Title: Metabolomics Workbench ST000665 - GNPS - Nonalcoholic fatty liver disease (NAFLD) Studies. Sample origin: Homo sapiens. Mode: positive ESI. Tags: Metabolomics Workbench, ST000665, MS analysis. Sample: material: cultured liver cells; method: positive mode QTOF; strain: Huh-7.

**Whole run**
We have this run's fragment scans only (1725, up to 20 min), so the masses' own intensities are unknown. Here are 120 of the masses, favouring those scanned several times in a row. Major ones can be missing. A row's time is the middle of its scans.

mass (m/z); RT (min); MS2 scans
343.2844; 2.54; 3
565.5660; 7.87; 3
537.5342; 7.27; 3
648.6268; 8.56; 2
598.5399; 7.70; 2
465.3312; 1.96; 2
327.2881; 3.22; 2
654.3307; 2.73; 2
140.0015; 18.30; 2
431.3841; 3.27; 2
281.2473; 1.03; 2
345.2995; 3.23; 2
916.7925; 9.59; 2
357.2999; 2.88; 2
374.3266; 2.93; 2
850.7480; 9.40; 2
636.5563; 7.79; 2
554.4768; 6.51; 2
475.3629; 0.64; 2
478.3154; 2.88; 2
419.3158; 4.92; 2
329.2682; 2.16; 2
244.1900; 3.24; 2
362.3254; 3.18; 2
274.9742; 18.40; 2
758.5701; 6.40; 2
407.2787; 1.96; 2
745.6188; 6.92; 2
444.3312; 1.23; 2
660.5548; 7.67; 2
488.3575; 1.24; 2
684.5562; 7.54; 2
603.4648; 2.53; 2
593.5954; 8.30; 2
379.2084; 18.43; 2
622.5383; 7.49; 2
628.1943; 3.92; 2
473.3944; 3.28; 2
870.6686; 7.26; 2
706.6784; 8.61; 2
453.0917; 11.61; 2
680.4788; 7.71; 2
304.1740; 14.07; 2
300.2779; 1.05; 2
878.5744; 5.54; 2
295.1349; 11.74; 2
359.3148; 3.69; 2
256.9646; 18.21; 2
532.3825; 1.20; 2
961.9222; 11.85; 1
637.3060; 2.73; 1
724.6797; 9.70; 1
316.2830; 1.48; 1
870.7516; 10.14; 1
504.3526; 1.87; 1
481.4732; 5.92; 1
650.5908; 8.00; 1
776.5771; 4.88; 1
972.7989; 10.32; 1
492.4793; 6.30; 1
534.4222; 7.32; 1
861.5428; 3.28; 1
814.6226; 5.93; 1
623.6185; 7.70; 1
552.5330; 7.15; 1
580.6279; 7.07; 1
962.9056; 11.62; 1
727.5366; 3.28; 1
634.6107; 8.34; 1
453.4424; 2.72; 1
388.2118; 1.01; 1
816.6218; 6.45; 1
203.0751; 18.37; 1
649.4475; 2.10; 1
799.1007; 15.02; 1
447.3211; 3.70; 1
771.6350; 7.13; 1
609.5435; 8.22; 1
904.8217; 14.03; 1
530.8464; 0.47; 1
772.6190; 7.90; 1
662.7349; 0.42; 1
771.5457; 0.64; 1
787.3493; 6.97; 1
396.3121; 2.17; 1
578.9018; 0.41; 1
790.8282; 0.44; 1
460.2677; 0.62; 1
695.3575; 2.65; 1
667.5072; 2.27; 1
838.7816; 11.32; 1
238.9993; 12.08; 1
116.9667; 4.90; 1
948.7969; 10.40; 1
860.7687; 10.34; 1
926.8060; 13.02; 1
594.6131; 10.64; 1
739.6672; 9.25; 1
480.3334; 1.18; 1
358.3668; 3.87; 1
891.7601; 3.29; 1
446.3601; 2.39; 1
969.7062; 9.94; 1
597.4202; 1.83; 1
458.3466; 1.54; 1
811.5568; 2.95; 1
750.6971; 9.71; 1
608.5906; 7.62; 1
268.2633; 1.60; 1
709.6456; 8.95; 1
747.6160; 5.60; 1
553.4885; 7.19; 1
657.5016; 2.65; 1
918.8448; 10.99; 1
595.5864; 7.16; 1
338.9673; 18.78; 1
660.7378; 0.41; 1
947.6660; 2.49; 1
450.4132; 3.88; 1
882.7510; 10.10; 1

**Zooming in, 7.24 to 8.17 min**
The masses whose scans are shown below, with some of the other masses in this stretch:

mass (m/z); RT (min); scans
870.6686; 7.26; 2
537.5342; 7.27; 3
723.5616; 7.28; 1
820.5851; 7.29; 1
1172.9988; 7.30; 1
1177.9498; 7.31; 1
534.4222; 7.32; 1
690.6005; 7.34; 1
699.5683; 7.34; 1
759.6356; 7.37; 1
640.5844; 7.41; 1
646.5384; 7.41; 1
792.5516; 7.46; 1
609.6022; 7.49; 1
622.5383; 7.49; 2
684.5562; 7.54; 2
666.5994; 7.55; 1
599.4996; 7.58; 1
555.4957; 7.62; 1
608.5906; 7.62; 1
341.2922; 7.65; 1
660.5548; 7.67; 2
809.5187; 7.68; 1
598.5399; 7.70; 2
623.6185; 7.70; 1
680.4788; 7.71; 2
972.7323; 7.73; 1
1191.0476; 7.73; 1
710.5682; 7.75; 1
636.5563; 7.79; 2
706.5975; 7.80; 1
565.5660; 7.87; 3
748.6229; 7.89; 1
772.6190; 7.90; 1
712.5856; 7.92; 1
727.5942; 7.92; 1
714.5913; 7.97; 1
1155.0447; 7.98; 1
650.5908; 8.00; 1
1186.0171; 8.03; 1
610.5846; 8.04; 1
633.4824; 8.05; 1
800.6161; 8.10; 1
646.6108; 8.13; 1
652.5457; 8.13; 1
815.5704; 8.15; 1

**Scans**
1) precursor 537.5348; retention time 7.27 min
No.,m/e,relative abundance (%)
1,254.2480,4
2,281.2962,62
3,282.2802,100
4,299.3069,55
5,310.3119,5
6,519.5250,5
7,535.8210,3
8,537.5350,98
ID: C34H69N2O2+; most likely C34H68N2O2 as [M+H]+. No structure assigned. Confidence 0.99.
Peaks: 537.5350 = precursor | 519.5250 = C34H67N2O+ (H2O lost) | 310.3119 = C20H40NO+ | 299.3069 = C18H39N2O+ | 282.2802 = C18H36NO+ | 281.2962 = C18H37N2+
Ranked candidates for C34H68N2O2 [M+H]+: N-[2-(hexadecanoylamino)ethyl]hexadecanamide, CCCCCCCCCCCCCCCC(=O)NCCNC(=O)CCCCCCCCCCCCCCC, p=0.56 | CCCCCCCCCCCCCCCCCC(=O)NCCNC(=O)CCCCCCCCCCCCC (in silico), p=0.04 | none of these, p=0.40

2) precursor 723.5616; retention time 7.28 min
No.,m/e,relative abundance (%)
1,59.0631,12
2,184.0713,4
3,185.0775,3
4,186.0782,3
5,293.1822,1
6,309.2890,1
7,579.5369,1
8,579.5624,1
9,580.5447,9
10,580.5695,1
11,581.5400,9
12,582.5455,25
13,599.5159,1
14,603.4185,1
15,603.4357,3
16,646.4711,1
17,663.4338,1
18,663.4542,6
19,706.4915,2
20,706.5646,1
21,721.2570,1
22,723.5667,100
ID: Tentative composition C45H75N2O5+. Another ion of the same compound would help confirm this.

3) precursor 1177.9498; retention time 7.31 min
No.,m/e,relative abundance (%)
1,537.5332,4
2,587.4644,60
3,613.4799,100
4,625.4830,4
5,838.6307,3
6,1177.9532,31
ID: Tentative composition C74H129O10+. Another ion of the same compound would help confirm this. Some main peaks are unassigned, so the spectrum may be mixed.

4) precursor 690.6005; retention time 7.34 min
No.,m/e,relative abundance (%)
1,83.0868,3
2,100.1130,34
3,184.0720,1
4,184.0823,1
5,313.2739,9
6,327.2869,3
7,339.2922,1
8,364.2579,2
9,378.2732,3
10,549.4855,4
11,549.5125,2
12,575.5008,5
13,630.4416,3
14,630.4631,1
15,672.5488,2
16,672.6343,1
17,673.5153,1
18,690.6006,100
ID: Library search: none. Formula: undetermined. Low-mass fragments fit 100.1130 C6H14N+, 83.0868 C6H11+.

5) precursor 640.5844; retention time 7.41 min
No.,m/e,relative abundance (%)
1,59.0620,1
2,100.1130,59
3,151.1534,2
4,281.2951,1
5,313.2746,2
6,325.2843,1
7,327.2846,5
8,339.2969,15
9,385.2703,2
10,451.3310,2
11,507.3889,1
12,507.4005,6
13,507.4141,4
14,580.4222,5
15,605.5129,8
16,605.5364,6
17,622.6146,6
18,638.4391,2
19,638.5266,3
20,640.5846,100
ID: Tentative composition C39H78NO5+. Confidence 0.73.
Peaks: 640.5846 = precursor | 100.1130 = C6H14N+

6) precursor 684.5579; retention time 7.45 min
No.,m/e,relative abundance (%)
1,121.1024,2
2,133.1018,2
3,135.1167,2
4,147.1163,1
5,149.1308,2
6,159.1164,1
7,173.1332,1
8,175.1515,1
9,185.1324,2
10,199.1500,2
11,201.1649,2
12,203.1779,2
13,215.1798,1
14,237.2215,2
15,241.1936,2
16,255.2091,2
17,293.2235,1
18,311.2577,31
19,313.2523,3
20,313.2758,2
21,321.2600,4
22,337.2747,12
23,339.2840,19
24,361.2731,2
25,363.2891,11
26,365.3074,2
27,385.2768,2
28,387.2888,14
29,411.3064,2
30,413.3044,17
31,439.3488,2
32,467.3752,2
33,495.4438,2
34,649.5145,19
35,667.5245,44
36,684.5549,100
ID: diacylglycerol; DG 40:7; C43H70O5; [M+NH4]+. Only the total of carbons and double bonds is known.
Peaks: 684.5549 = precursor | 413.3044 = C27H41O3+ | 387.2888 = C25H39O3+ | 385.2768 = C25H37O3+ | 363.2891 = C23H39O3+ | 361.2731 = C23H37O3+ | 337.2747 = C21H37O3+ | 321.2600 = C24H33+ | 313.2758 = C19H37O3+ | 313.2523 = C22H33O+ | 311.2577 = C19H35O3+ | 237.2215 = C16H29O+ | 199.1500 = C15H19+ | 185.1324 = C14H17+ | 121.1024 = C9H13+

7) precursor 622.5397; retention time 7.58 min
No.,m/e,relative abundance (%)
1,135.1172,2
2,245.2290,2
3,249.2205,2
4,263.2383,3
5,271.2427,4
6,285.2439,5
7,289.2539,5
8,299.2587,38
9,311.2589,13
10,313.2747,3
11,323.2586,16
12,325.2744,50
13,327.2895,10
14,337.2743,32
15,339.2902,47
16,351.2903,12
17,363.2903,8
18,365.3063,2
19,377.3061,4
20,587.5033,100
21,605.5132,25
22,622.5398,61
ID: Lipid: DG 35:3 (C38H68O5, [M+NH4]+).
Peaks: 622.5398 = precursor | 605.5132 = C38H69O5+ (NH3 lost) | 587.5033 = C38H67O4+ (H2O + NH3 lost) | 363.2903 = C23H39O3+ | 351.2903 = C22H39O3+ | 339.2902 = C21H39O3+ | 337.2743 = C21H37O3+ | 327.2895 = C20H39O3+ | 325.2744 = C20H37O3+ | 323.2586 = C20H35O3+ | 311.2589 = C19H35O3+ | 299.2587 = C18H35O3+ | 289.2539 = C20H33O+ | 285.2439 = C17H33O3+

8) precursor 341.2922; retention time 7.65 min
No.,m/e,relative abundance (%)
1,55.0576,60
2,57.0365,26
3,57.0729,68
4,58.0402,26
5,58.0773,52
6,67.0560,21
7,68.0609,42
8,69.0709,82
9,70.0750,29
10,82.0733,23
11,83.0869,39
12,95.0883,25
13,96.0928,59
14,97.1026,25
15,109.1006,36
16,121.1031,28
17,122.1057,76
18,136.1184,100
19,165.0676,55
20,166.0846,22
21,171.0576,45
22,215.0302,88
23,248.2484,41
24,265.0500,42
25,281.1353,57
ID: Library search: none. Formula: undetermined. Low-mass fragments fit 97.1026 C7H13+, 83.0869 C6H11+, 69.0709 C5H9+.

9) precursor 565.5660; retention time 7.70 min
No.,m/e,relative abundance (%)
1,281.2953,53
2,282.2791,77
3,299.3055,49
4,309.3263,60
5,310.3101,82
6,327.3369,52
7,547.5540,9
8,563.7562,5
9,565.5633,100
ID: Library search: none. Candidate ion formulas, none certain: C36H73N2O2+ 0.72. If right, neutral C36H72N2O2, [M+H]+. If C36H73N2O2+: fragment formulas: 547.5540 C36H71N2O+, 327.3369 C20H43N2O+, 310.3101 C20H40NO+, 309.3263 C20H41N2+, 299.3055 C18H39N2O+, 282.2791 C18H36NO+, 281.2953 C18H37N2+.

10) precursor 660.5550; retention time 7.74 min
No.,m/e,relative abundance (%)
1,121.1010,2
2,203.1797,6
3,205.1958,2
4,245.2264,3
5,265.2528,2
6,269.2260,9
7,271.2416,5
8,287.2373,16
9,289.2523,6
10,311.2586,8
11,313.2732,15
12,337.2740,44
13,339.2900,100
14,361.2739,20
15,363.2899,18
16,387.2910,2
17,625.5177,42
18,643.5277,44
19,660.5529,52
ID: Level 3: DG 38:5 | C41H70O5 | [M+NH4]+. Only the total of carbons and double bonds is known.
Peaks: 660.5529 = precursor | 643.5277 = C41H71O5+ (NH3 lost) | 625.5177 = C41H69O4+ (H2O + NH3 lost) | 363.2899 = C23H39O3+ | 361.2739 = C23H37O3+ | 339.2900 = C21H39O3+ | 337.2740 = C21H37O3+ | 313.2732 = C19H37O3+ | 311.2586 = C19H35O3+ | 289.2523 = C20H33O+ | 287.2373 = C20H31O+ | 271.2416 = C20H31+ | 269.2260 = C20H29+ | 203.1797 = C15H23+

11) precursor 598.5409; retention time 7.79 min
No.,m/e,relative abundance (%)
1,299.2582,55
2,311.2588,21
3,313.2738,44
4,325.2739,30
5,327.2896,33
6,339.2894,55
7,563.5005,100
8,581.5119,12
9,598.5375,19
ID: diacylglycerol; DG 33:1; C36H68O5; [M+NH4]+.
Peaks: 598.5375 = precursor | 581.5119 = C36H69O5+ (NH3 lost) | 339.2894 = C21H39O3+ | 327.2896 = C20H39O3+ | 325.2739 = C20H37O3+ | 313.2738 = C19H37O3+ | 311.2588 = C19H35O3+ | 299.2582 = C18H35O3+

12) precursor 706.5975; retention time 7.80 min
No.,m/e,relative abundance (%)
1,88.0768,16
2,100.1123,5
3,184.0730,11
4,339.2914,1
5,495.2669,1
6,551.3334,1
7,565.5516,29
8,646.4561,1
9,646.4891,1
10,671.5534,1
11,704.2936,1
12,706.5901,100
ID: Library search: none. Formula: undetermined. Low-mass fragments fit 100.1123 C6H14N+, 88.0768 C4H10NO+.

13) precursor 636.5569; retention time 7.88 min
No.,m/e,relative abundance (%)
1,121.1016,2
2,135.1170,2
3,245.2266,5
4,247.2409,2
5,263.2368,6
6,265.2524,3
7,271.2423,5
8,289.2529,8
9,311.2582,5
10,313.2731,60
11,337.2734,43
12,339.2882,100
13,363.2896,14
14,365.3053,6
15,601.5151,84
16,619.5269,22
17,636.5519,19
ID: DG 36:3, C39H70O5, [M+NH4]+; diacylglycerol by its class-specific fragments.
Peaks: 636.5519 = precursor | 365.3053 = C23H41O3+ | 363.2896 = C23H39O3+ | 339.2882 = C21H39O3+ | 337.2734 = C21H37O3+ | 313.2731 = C19H37O3+ | 311.2582 = C19H35O3+ | 289.2529 = C20H33O+ | 271.2423 = C20H31+ | 263.2368 = C18H31O+ | 245.2266 = C18H29+

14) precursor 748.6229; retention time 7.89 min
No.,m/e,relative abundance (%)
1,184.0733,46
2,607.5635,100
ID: Tentatively the lipid PC O-34:0 (C42H86NO7P, [M+H]+). Confidence 0.58.
Peaks: 184.0733 = C5H15NO4P+

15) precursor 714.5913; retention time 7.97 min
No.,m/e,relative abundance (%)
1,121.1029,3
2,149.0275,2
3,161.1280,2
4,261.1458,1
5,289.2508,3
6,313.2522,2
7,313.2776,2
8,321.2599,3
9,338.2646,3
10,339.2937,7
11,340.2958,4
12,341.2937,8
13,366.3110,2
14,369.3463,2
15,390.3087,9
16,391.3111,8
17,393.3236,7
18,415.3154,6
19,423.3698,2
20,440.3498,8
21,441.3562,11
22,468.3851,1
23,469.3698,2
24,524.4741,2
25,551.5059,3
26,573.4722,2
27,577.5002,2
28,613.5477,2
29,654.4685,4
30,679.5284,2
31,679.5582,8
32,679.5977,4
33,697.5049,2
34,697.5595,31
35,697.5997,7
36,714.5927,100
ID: Tentative composition C45H78NO5+. What was isolated is the M+2 isotope of that ion. Confidence 0.79.

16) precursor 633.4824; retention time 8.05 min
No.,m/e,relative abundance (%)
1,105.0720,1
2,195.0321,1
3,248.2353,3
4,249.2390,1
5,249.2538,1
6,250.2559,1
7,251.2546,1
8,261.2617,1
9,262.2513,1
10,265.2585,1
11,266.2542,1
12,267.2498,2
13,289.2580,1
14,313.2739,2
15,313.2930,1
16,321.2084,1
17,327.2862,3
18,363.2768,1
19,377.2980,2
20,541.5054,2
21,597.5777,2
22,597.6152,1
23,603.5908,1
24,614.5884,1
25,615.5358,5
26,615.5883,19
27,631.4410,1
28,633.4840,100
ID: Composition C37H70KO5+; not identified further. Another ion of the same compound would help confirm this.

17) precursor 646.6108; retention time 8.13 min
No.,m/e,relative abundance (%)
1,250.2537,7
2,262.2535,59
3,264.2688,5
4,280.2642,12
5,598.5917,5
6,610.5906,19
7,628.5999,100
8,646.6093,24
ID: Composition C42H80NO3+; not identified further.

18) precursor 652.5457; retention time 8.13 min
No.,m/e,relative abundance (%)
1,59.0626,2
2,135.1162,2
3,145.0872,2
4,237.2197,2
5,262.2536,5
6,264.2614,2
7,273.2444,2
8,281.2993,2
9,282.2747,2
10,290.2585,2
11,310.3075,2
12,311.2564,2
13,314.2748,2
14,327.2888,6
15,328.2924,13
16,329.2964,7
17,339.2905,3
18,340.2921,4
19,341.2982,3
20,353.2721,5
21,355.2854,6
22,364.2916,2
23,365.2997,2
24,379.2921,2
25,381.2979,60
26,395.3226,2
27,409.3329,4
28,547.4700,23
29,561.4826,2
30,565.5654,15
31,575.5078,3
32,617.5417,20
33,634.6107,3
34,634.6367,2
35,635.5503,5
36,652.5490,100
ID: Tentative composition C39H74NO6+. A better scan would help confirm this.

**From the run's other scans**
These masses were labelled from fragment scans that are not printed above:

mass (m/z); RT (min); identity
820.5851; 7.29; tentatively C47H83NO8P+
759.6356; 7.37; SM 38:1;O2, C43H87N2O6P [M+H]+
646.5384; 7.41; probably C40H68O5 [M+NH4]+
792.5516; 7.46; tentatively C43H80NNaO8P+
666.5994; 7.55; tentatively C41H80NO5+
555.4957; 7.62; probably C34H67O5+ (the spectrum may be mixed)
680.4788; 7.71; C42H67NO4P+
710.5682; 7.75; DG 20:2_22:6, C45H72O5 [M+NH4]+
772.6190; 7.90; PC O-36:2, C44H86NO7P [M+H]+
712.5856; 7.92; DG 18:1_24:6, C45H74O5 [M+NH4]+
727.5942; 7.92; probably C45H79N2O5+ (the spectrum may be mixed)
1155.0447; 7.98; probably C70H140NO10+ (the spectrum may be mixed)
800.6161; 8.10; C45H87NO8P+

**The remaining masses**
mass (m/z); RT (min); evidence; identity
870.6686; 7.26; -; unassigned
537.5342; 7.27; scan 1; probably C34H68N2O2 [M+H]+
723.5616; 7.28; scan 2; tentatively C45H75N2O5+
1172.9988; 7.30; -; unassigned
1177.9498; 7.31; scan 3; tentatively C74H129O10+ (the spectrum may be mixed)
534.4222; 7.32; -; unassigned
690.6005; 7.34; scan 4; unassigned
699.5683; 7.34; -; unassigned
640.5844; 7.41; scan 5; tentatively C39H78NO5+
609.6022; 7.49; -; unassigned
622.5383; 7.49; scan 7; DG 35:3, C38H68O5 [M+NH4]+
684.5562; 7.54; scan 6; DG 40:7, C43H70O5 [M+NH4]+
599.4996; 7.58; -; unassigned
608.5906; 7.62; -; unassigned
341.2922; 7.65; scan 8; unassigned
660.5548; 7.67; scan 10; DG 38:5, C41H70O5 [M+NH4]+
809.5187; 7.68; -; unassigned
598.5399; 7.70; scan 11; DG 33:1, C36H68O5 [M+NH4]+
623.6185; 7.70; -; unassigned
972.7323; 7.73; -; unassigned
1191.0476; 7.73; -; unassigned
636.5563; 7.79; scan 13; DG 36:3, C39H70O5 [M+NH4]+
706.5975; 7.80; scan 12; unassigned
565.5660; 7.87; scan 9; unassigned
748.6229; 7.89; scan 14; tentatively PC O-34:0, C42H86NO7P [M+H]+
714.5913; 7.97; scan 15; perhaps an isotope peak of C45H78NO5+
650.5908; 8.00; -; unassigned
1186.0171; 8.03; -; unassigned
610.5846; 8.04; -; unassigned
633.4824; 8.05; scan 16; probably C37H70KO5+
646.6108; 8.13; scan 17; probably C42H80NO3+
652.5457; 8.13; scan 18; tentatively C39H74NO6+
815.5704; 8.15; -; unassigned